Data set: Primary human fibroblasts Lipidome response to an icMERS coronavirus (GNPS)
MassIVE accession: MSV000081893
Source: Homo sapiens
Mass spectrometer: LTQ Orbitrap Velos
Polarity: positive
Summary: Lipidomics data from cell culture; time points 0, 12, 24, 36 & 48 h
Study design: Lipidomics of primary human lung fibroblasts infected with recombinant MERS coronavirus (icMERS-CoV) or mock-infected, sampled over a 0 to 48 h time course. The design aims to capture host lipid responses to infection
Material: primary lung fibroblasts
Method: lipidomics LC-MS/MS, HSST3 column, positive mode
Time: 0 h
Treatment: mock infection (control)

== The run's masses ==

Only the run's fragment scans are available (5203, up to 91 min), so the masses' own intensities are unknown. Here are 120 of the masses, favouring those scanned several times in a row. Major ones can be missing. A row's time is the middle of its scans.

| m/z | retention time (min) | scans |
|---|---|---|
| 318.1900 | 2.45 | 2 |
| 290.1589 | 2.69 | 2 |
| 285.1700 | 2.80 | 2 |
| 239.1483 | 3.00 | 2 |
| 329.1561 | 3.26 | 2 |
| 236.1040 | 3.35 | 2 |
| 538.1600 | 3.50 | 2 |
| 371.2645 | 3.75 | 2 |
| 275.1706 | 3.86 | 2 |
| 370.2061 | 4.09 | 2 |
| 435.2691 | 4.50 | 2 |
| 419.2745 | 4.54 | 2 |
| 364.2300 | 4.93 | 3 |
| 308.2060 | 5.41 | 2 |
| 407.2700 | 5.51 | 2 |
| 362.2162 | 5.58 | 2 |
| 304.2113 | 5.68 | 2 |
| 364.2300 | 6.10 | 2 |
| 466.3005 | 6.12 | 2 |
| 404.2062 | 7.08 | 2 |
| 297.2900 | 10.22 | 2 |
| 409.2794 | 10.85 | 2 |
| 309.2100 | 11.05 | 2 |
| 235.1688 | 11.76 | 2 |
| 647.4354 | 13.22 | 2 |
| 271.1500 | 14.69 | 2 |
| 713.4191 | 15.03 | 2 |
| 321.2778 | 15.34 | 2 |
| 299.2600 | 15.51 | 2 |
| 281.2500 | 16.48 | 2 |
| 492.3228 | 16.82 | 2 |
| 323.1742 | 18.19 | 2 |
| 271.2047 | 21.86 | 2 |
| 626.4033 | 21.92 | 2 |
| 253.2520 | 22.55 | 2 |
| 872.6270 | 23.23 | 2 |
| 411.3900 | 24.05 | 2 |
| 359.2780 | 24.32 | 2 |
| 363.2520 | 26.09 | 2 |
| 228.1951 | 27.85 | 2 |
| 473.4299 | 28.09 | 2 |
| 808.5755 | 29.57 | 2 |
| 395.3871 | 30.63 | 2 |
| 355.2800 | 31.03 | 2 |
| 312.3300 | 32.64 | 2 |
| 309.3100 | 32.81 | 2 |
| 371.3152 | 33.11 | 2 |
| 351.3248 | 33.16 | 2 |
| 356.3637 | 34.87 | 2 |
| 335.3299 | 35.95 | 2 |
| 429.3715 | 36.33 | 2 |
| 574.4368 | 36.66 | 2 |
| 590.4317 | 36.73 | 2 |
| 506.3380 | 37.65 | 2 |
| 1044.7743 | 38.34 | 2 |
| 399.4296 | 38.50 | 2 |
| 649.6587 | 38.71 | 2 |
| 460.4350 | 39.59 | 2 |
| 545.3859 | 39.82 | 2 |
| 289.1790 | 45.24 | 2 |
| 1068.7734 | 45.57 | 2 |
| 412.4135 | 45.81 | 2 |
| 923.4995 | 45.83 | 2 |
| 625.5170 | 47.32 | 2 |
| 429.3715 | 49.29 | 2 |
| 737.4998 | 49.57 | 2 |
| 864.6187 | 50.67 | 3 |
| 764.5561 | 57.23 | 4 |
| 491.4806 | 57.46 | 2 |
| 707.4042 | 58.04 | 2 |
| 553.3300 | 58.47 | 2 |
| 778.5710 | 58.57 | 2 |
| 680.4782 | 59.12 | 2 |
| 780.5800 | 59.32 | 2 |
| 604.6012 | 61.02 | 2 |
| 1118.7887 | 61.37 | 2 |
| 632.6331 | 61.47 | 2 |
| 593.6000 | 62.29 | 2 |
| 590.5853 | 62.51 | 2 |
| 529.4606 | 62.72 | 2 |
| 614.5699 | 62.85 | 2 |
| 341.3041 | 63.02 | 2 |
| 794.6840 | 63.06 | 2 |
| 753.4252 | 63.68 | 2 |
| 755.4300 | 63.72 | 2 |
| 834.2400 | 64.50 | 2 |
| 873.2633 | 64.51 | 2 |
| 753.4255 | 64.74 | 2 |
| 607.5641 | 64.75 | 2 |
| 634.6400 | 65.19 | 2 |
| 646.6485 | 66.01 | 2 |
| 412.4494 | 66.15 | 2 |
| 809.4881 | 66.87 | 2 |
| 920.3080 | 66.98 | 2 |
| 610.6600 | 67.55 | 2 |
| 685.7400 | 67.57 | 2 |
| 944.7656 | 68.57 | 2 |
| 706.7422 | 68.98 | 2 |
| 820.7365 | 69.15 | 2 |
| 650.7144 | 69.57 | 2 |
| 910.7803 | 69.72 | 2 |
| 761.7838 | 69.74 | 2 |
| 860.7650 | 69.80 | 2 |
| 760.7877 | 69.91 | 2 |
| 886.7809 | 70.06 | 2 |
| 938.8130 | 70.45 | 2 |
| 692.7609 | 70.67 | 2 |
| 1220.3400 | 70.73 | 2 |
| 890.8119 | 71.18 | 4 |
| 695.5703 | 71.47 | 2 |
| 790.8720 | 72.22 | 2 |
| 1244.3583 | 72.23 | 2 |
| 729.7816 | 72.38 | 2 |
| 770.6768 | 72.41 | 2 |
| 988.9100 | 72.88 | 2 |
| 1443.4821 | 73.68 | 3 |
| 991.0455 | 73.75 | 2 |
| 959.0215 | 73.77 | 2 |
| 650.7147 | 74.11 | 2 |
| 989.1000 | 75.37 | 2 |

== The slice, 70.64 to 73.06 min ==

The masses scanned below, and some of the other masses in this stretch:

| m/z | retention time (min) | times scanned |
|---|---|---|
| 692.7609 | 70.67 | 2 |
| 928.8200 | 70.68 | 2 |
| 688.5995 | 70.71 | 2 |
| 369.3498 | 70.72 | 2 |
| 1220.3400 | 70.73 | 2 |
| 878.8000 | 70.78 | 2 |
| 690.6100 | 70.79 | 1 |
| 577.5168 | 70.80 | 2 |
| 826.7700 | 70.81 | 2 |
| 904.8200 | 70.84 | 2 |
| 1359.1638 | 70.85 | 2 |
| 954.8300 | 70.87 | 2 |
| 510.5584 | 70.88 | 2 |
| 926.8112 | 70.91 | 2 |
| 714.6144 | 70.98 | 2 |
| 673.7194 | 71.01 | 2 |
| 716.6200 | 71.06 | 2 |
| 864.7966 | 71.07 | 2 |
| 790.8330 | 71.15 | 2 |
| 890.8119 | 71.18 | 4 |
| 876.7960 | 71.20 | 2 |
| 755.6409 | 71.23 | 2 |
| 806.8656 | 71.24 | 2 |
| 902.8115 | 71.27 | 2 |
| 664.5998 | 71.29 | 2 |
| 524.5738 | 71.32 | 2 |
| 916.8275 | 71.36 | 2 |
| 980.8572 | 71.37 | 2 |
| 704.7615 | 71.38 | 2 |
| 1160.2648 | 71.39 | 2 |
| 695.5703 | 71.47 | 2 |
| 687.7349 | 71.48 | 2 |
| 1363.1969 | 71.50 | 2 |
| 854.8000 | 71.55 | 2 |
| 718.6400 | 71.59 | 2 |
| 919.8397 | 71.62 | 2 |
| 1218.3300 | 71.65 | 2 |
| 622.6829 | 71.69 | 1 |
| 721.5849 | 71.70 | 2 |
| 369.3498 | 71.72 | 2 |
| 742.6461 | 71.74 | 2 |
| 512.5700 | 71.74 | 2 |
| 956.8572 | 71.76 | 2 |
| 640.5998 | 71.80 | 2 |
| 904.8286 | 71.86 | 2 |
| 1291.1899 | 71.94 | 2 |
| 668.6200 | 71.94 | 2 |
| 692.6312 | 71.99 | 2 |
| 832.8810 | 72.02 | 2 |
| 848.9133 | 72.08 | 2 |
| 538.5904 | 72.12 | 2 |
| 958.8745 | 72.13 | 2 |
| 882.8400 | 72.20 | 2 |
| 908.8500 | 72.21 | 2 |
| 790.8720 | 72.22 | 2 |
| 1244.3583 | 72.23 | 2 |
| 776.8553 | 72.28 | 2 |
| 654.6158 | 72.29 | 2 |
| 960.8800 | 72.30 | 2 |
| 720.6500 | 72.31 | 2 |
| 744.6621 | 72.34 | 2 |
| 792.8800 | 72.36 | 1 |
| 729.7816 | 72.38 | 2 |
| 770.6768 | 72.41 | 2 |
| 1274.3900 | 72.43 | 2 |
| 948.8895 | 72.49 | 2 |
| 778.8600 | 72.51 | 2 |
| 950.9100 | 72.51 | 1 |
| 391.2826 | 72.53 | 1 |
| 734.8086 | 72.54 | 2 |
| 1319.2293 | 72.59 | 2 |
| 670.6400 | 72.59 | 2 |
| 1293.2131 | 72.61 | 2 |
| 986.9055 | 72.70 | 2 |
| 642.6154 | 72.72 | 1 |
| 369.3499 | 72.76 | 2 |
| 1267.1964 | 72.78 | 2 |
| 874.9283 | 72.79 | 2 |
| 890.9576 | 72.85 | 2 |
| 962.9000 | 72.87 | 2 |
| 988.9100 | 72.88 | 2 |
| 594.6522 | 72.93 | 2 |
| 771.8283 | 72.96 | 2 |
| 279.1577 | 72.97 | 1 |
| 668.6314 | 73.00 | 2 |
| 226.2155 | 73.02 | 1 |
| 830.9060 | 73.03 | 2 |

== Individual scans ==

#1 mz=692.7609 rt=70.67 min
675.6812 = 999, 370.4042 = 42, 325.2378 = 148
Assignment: Reads as inorganic or metal-containing ion. A better scan would help confirm this.

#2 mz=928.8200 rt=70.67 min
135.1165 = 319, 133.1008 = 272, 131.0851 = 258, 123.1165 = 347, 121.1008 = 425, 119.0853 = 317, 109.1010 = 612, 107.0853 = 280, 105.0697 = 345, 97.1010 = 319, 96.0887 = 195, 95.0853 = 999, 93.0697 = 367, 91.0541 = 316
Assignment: Tentative composition C59H108NO6+.

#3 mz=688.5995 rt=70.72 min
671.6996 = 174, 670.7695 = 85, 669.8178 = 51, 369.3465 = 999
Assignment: Tentative composition C47H78NO2+. Some main peaks are unassigned, so the spectrum may be mixed.

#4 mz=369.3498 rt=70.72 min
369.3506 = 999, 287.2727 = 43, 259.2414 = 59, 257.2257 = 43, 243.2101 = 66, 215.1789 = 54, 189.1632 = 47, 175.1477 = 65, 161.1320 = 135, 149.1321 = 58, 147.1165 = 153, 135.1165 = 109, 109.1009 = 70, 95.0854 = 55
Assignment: Composition C27H45+; not identified further. Class: Steroids and steroid derivatives.
Peak assignments:
95.0854 = C7H11+
109.1009 = C8H13+
135.1165 = C10H15+
147.1165 = C11H15+
149.1321 = C11H17+
161.1320 = C12H17+
175.1477 = C13H19+
189.1632 = C14H21+
215.1789 = C16H23+
243.2101 = C18H27+
257.2257 = C19H29+
259.2414 = C19H31+
287.2727 = C21H35+
369.3506 = C27H45+ (precursor)

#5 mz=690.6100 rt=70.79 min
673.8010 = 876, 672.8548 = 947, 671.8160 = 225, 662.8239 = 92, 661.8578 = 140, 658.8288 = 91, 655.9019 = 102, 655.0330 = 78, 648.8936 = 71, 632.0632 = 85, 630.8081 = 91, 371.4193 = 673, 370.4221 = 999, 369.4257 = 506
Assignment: Reads as inorganic or metal-containing ion.

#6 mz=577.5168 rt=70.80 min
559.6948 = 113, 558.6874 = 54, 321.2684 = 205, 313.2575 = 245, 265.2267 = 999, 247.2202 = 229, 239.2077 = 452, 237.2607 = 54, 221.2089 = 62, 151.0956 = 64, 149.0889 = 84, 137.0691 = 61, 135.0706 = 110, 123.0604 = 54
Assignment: Composition C37H69O4+; not identified further. A better scan would help confirm this.

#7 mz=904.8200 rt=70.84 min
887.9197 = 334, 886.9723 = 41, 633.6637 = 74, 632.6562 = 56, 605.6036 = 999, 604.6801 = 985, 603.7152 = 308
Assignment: Tentative composition C57H108NO6+. What was isolated is the M+2 isotope of that ion.

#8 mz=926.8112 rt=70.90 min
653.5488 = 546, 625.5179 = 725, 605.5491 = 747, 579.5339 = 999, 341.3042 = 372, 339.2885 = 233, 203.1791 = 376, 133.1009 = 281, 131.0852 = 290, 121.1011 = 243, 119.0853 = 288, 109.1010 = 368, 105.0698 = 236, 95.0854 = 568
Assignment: Level 3: TG 56:5 | C59H104O6 | [M+NH4]+. Only the total of carbons and double bonds is known.
Peak assignments:
95.0854 = C7H11+
105.0698 = C8H9+
109.1010 = C8H13+
119.0853 = C9H11+
121.1011 = C9H13+
131.0852 = C10H11+
133.1009 = C10H13+
203.1791 = C15H23+
339.2885 = C21H39O3+
341.3042 = C21H41O3+
579.5339 = C37H71O4+
605.5491 = C39H73O4+
625.5179 = C41H69O4+
653.5488 = C43H73O4+

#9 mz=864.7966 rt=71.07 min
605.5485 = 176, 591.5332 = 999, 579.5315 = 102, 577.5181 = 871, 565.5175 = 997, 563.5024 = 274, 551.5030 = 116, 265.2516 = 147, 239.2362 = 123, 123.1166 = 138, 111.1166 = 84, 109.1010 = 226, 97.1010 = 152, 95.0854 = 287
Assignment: triacylglycerol; TG 51:1; C54H102O6; [M+NH4]+.
Peak assignments:
95.0854 = C7H11+
97.1010 = C7H13+
109.1010 = C8H13+
111.1166 = C8H15+
123.1166 = C9H15+
239.2362 = C16H31O+
265.2516 = C18H33O+
551.5030 = C35H67O4+
563.5024 = C36H67O4+
565.5175 = C36H69O4+
577.5181 = C37H69O4+
579.5315 = C37H71O4+
591.5332 = C38H71O4+
605.5485 = C39H73O4+

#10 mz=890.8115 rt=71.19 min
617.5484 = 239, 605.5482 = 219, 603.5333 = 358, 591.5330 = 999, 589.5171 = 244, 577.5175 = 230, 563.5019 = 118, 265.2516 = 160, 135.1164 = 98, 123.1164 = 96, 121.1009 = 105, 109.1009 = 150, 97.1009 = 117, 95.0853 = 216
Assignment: [M+NH4]+ of TG 53:2, C56H104O6 (rule-based lipid annotation). Sum composition; the individual chains are not resolved.
Peak assignments:
95.0853 = C7H11+
97.1009 = C7H13+
109.1009 = C8H13+
121.1009 = C9H13+
123.1164 = C9H15+
135.1164 = C10H15+
265.2516 = C18H33O+
563.5019 = C36H67O4+
577.5175 = C37H69O4+
589.5171 = C38H69O4+
591.5330 = C38H71O4+
603.5333 = C39H71O4+
605.5482 = C39H73O4+
617.5484 = C40H73O4+

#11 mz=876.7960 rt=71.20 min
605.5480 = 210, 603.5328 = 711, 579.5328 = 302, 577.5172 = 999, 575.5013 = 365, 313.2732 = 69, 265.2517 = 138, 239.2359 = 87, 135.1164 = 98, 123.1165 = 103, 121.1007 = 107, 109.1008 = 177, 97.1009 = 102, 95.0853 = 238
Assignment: Lipid: TG 52:2 (C55H102O6, [M+NH4]+).
Peak assignments:
95.0853 = C7H11+
97.1009 = C7H13+
109.1008 = C8H13+
121.1007 = C9H13+
123.1165 = C9H15+
135.1164 = C10H15+
239.2359 = C16H31O+
265.2517 = C18H33O+
313.2732 = C19H37O3+
575.5013 = C37H67O4+
577.5172 = C37H69O4+
579.5328 = C37H71O4+
603.5328 = C39H71O4+
605.5480 = C39H73O4+

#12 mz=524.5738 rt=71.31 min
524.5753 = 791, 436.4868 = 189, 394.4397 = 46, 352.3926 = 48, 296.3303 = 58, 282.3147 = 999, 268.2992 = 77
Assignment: Ion C35H74NO+, likely [M]+ of C35H74NO; structure open. Class: Organonitrogen compounds.
Peak assignments:
268.2992 = C18H38N+
282.3147 = C19H40N+
296.3303 = C20H42N+
352.3926 = C24H50N+
394.4397 = C27H56N+
436.4868 = C30H62N+
524.5753 = C35H74NO+ (precursor)

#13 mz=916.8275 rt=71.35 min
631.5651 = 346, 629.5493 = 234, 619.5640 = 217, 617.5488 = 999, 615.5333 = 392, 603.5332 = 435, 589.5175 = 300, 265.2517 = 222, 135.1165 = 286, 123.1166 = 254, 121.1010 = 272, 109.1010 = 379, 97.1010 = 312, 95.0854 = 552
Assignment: Level 3: TG 55:3 | C58H106O6 | [M+NH4]+. Sum composition; the individual chains are not resolved.
Peak assignments:
95.0854 = C7H11+
97.1010 = C7H13+
109.1010 = C8H13+
121.1010 = C9H13+
123.1166 = C9H15+
135.1165 = C10H15+
265.2517 = C18H33O+
589.5175 = C38H69O4+
603.5332 = C39H71O4+
615.5333 = C40H71O4+
617.5488 = C40H73O4+
619.5640 = C40H75O4+
629.5493 = C41H73O4+
631.5651 = C41H75O4+

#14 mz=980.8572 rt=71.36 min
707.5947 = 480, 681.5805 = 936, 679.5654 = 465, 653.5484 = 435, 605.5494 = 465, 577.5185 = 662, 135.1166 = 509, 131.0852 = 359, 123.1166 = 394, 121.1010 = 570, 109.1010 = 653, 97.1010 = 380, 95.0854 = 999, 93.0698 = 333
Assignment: Lipid: TG 60:6 (C63H110O6, [M+NH4]+). Sum composition; the individual chains are not resolved.
Peak assignments:
93.0698 = C7H9+
95.0854 = C7H11+
97.1010 = C7H13+
109.1010 = C8H13+
121.1010 = C9H13+
123.1166 = C9H15+
131.0852 = C10H11+
135.1166 = C10H15+
577.5185 = C37H69O4+
605.5494 = C39H73O4+
653.5484 = C43H73O4+
679.5654 = C45H75O4+
681.5805 = C45H77O4+
707.5947 = C47H79O4+

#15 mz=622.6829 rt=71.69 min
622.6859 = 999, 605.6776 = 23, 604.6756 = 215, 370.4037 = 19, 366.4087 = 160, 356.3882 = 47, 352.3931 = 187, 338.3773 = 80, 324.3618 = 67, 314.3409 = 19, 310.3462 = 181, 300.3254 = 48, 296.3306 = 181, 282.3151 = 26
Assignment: Ion C42H88NO+, likely [M+H]+ of C42H87NO; structure open.
Peak assignments:
282.3151 = C19H40N+
296.3306 = C20H42N+
300.3254 = C19H42NO+
310.3462 = C21H44N+
314.3409 = C20H44NO+
324.3618 = C22H46N+
338.3773 = C23H48N+
352.3931 = C24H50N+
356.3882 = C23H50NO+
366.4087 = C25H52N+
370.4037 = C24H52NO+
604.6756 = C42H86N+
622.6859 = C42H88NO+ (precursor)

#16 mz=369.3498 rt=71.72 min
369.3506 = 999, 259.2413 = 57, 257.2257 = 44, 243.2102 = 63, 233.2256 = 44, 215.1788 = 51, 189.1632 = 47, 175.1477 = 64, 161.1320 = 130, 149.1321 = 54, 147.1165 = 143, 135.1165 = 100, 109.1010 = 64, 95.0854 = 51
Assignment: Composition C27H45+; not identified further. Class: Steroids and steroid derivatives.
Peak assignments:
95.0854 = C7H11+
109.1010 = C8H13+
135.1165 = C10H15+
147.1165 = C11H15+
149.1321 = C11H17+
161.1320 = C12H17+
175.1477 = C13H19+
189.1632 = C14H21+
215.1788 = C16H23+
233.2256 = C17H29+
243.2102 = C18H27+
257.2257 = C19H29+
259.2413 = C19H31+
369.3506 = C27H45+ (precursor)

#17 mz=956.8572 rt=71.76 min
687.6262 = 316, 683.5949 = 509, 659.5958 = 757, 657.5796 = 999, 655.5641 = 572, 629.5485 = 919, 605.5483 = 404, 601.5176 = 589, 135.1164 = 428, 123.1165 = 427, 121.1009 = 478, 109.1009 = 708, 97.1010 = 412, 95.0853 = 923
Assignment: Lipid: TG 58:4 (C61H110O6, [M+NH4]+).
Peak assignments:
95.0853 = C7H11+
97.1010 = C7H13+
109.1009 = C8H13+
121.1009 = C9H13+
123.1165 = C9H15+
135.1164 = C10H15+
601.5176 = C39H69O4+
605.5483 = C39H73O4+
629.5485 = C41H73O4+
655.5641 = C43H75O4+
657.5796 = C43H77O4+
659.5958 = C43H79O4+
683.5949 = C45H79O4+
687.6262 = C45H83O4+

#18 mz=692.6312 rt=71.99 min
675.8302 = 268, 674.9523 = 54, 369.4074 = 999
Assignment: Probably CE 20:3, C47H78O2, as [M+NH4]+.
Peak assignments:
369.4074 = C25H53O+

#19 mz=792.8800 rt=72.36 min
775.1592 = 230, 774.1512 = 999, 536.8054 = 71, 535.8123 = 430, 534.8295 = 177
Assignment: Tentative composition C54H112NO+. What was isolated is the M+2 isotope of that ion.

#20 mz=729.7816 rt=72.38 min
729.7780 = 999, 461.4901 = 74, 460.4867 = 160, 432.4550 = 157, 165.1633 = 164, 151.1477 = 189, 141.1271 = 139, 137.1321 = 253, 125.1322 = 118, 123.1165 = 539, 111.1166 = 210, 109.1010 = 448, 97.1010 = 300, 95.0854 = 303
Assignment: Formula candidates: C51H101O+ 0.58. If right, neutral C51H100O, [M+H]+. If C51H101O+: assigned product ions: 165.1633 C12H21+, 151.1477 C11H19+, 141.1271 C9H17O+, 137.1321 C10H17+, 125.1322 C9H17+, 123.1165 C9H15+, 111.1166 C8H15+, 109.1010 C8H13+, 97.1010 C7H13+, 95.0854 C7H11+.

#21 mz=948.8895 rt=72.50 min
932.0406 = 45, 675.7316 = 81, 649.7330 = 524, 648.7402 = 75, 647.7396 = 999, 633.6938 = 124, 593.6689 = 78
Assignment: Ion C60H118NO6+, likely [M+NH4]+ of C60H114O6; structure open. Class: Glycerolipids. A better scan would help confirm this.
Peak assignments:
647.7396 = C46H95+

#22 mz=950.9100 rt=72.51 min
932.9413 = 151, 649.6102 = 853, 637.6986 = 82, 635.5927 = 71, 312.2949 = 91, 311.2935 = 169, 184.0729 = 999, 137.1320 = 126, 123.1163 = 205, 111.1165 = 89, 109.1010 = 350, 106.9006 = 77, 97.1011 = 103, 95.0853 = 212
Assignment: By mass alone: 137.1320 C10H17+, 123.1163 C9H15+, 111.1165 C8H15+, 109.1010 C8H13+, 97.1011 C7H13+, 95.0853 C7H11+.

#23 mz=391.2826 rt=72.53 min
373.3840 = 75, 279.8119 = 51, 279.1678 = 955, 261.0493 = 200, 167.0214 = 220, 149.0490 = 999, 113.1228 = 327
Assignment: Tentative composition C24H39O4+. A better scan would help confirm this. Some main peaks are unassigned, so the spectrum may be mixed.

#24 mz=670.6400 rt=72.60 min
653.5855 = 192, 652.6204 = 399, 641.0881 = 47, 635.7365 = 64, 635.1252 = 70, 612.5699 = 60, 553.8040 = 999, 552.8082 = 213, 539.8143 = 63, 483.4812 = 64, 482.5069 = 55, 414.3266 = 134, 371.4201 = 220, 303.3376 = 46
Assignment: Reads as inorganic or metal-containing ion.

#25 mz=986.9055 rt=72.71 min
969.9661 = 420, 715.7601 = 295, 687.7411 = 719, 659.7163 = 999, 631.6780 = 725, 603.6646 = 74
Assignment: Composition C63H120NO6+; not identified further. A better scan would help confirm this.

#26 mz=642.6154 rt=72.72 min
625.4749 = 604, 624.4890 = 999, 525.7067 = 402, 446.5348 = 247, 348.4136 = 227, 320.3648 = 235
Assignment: Tentative composition C43H80NO2+. A better scan would help confirm this.

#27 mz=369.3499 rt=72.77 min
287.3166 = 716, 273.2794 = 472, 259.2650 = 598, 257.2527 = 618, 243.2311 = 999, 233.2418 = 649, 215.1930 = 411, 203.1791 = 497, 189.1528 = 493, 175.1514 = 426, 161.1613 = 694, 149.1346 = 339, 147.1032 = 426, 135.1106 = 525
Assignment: Composition C27H45+; not identified further. A better scan would help confirm this. Some main peaks are unassigned, so the spectrum may be mixed.

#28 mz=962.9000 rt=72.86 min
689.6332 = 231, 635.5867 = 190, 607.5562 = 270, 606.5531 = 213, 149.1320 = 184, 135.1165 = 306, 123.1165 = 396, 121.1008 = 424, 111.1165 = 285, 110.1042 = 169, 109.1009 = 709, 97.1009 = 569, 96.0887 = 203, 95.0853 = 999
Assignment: Composition C61H118NO6+; not identified further. Class: Glycerolipids. What was isolated is the M+2 isotope of that ion.

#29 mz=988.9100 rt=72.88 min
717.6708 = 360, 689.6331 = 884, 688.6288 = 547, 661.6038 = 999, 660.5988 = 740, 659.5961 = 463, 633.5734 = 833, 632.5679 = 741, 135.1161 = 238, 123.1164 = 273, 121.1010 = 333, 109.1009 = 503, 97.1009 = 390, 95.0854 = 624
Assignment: Tentative composition C63H120NO6+. What was isolated is the M+2 isotope of that ion.

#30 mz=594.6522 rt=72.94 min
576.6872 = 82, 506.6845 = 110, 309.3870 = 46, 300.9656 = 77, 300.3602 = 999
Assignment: Tentative composition C40H84NO+. Some main peaks are unassigned, so the spectrum may be mixed.

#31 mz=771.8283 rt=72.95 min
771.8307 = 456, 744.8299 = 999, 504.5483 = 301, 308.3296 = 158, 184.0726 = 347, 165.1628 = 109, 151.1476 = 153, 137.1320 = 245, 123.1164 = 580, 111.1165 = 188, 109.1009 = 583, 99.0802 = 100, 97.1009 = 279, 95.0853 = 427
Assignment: By mass alone: 165.1628 C12H21+, 151.1476 C11H19+, 137.1320 C10H17+, 123.1164 C9H15+, 111.1165 C8H15+, 109.1009 C8H13+, 97.1009 C7H13+, 95.0853 C7H11+.

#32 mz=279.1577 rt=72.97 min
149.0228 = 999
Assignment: [M+H]+ of C16H22O4; a weak lead is Dibutyl phthalate, CCCCOC(=O)c1ccccc1C(=O)OCCCC or something close to it. Class: Benzene and substituted derivatives.
Peak assignments:
149.0228 = C8H5O3+

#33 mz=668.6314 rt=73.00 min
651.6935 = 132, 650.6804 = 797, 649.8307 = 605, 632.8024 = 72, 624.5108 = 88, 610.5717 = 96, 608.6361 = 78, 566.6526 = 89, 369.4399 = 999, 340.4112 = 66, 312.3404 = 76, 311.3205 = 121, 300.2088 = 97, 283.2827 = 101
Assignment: Tentative composition C45H82NO2+. A better scan would help confirm this.

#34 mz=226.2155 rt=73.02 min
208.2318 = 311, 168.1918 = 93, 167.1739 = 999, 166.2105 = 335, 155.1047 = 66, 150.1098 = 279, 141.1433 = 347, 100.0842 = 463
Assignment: Tentative composition C14H28NO+. A better scan would help confirm this. Some main peaks are unassigned, so the spectrum may be mixed.

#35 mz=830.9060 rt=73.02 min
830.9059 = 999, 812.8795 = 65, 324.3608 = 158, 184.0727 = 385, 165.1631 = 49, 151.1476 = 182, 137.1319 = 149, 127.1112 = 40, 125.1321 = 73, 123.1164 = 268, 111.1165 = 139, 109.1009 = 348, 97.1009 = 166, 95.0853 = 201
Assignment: By mass alone: 165.1631 C12H21+, 151.1476 C11H19+, 137.1319 C10H17+, 125.1321 C9H17+, 123.1164 C9H15+, 111.1165 C8H15+, 109.1009 C8H13+, 97.1009 C7H13+, 95.0853 C7H11+.

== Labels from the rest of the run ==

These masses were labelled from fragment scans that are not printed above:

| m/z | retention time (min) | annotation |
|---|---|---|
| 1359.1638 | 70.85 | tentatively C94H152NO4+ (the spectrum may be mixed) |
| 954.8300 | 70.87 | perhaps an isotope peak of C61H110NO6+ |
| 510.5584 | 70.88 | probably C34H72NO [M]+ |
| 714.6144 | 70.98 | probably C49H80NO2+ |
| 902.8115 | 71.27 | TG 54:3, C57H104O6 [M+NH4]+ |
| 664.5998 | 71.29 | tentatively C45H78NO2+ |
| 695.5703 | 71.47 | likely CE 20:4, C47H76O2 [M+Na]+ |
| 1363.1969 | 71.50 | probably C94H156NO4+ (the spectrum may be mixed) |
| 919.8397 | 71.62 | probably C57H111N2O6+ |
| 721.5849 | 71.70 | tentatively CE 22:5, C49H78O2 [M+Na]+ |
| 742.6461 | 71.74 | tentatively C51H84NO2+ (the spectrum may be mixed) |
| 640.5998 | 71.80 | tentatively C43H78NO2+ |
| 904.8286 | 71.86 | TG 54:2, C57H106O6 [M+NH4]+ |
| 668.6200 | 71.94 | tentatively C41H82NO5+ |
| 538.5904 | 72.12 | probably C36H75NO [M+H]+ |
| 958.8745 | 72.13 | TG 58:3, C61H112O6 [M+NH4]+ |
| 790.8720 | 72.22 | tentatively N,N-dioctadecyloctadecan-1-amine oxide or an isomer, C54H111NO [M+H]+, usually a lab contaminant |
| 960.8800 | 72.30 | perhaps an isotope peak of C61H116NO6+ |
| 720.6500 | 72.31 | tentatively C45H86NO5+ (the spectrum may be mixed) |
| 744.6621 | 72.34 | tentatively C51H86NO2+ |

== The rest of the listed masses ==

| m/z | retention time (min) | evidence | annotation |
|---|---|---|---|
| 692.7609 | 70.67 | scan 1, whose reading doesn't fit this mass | unknown |
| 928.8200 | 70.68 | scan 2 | perhaps an isotope peak of C59H108NO6+ |
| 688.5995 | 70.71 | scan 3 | tentatively C47H78NO2+ (the spectrum may be mixed) |
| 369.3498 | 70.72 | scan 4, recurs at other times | C27H45+ (perhaps background, or a peak's tail) |
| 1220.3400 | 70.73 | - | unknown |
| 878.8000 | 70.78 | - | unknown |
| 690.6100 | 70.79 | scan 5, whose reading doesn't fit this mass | unknown |
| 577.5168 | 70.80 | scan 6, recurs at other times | probably C37H69O4+ (perhaps background, or a peak's tail) |
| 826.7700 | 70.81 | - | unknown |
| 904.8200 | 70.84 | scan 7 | perhaps an isotope peak of C57H108NO6+ |
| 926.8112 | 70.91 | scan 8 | TG 56:5, C59H104O6 [M+NH4]+ |
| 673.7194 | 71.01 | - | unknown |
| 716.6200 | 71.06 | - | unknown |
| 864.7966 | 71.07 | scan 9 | TG 51:1, C54H102O6 [M+NH4]+ |
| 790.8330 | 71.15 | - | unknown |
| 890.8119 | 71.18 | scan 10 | TG 53:2, C56H104O6 [M+NH4]+ |
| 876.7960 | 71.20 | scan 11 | TG 52:2, C55H102O6 [M+NH4]+ |
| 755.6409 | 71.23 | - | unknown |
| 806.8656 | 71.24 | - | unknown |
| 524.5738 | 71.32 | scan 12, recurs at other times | probably C35H74NO [M]+ (perhaps background, or a peak's tail) |
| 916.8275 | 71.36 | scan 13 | TG 55:3, C58H106O6 [M+NH4]+ |
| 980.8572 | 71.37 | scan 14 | TG 60:6, C63H110O6 [M+NH4]+ |
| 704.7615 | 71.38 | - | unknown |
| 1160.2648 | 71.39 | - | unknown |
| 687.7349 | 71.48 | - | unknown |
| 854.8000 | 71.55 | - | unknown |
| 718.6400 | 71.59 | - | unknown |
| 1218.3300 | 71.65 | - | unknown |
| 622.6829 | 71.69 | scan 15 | probably C42H87NO [M+H]+ |
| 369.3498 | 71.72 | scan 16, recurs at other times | C27H45+ (perhaps background, or a peak's tail) |
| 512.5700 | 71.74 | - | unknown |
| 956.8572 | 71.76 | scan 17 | TG 58:4, C61H110O6 [M+NH4]+ |
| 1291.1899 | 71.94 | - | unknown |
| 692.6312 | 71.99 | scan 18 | likely CE 20:3, C47H78O2 [M+NH4]+ |
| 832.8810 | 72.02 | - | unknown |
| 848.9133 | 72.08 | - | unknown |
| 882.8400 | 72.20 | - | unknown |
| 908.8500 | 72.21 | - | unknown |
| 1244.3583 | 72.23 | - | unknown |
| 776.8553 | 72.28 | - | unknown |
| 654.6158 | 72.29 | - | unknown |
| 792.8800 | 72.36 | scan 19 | perhaps an isotope peak of C54H112NO+ |
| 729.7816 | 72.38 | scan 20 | unknown |
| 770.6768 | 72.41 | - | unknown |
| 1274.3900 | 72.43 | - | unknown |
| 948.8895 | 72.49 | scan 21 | probably C60H114O6 [M+NH4]+ |
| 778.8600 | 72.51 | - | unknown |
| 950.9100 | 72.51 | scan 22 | unknown |
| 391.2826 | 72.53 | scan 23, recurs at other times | tentatively C24H39O4+ (the spectrum may be mixed) (perhaps background, or a peak's tail) |
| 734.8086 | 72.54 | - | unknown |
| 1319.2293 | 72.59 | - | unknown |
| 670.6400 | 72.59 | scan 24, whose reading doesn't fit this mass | unknown |
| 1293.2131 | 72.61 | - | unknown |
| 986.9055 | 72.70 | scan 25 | probably C63H120NO6+ |
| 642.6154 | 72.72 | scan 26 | tentatively C43H80NO2+ |
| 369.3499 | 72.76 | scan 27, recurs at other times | probably C27H45+ (the spectrum may be mixed) (perhaps background, or a peak's tail) |
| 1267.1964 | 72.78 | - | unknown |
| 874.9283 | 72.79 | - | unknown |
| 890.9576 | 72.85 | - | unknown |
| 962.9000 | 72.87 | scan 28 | perhaps an isotope peak of C61H118NO6+ |
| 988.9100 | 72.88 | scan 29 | perhaps an isotope peak of C63H120NO6+ |
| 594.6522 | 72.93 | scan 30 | tentatively C40H84NO+ (the spectrum may be mixed) |
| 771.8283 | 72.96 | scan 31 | unknown |
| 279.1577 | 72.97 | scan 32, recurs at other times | tentatively Dibutyl phthalate or an isomer, C16H22O4 [M+H]+, usually a lab contaminant (perhaps background, or a peak's tail) |
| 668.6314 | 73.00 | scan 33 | tentatively C45H82NO2+ |
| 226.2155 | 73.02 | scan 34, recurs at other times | tentatively C14H28NO+ (the spectrum may be mixed) (perhaps background, or a peak's tail) |
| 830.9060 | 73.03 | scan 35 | unknown |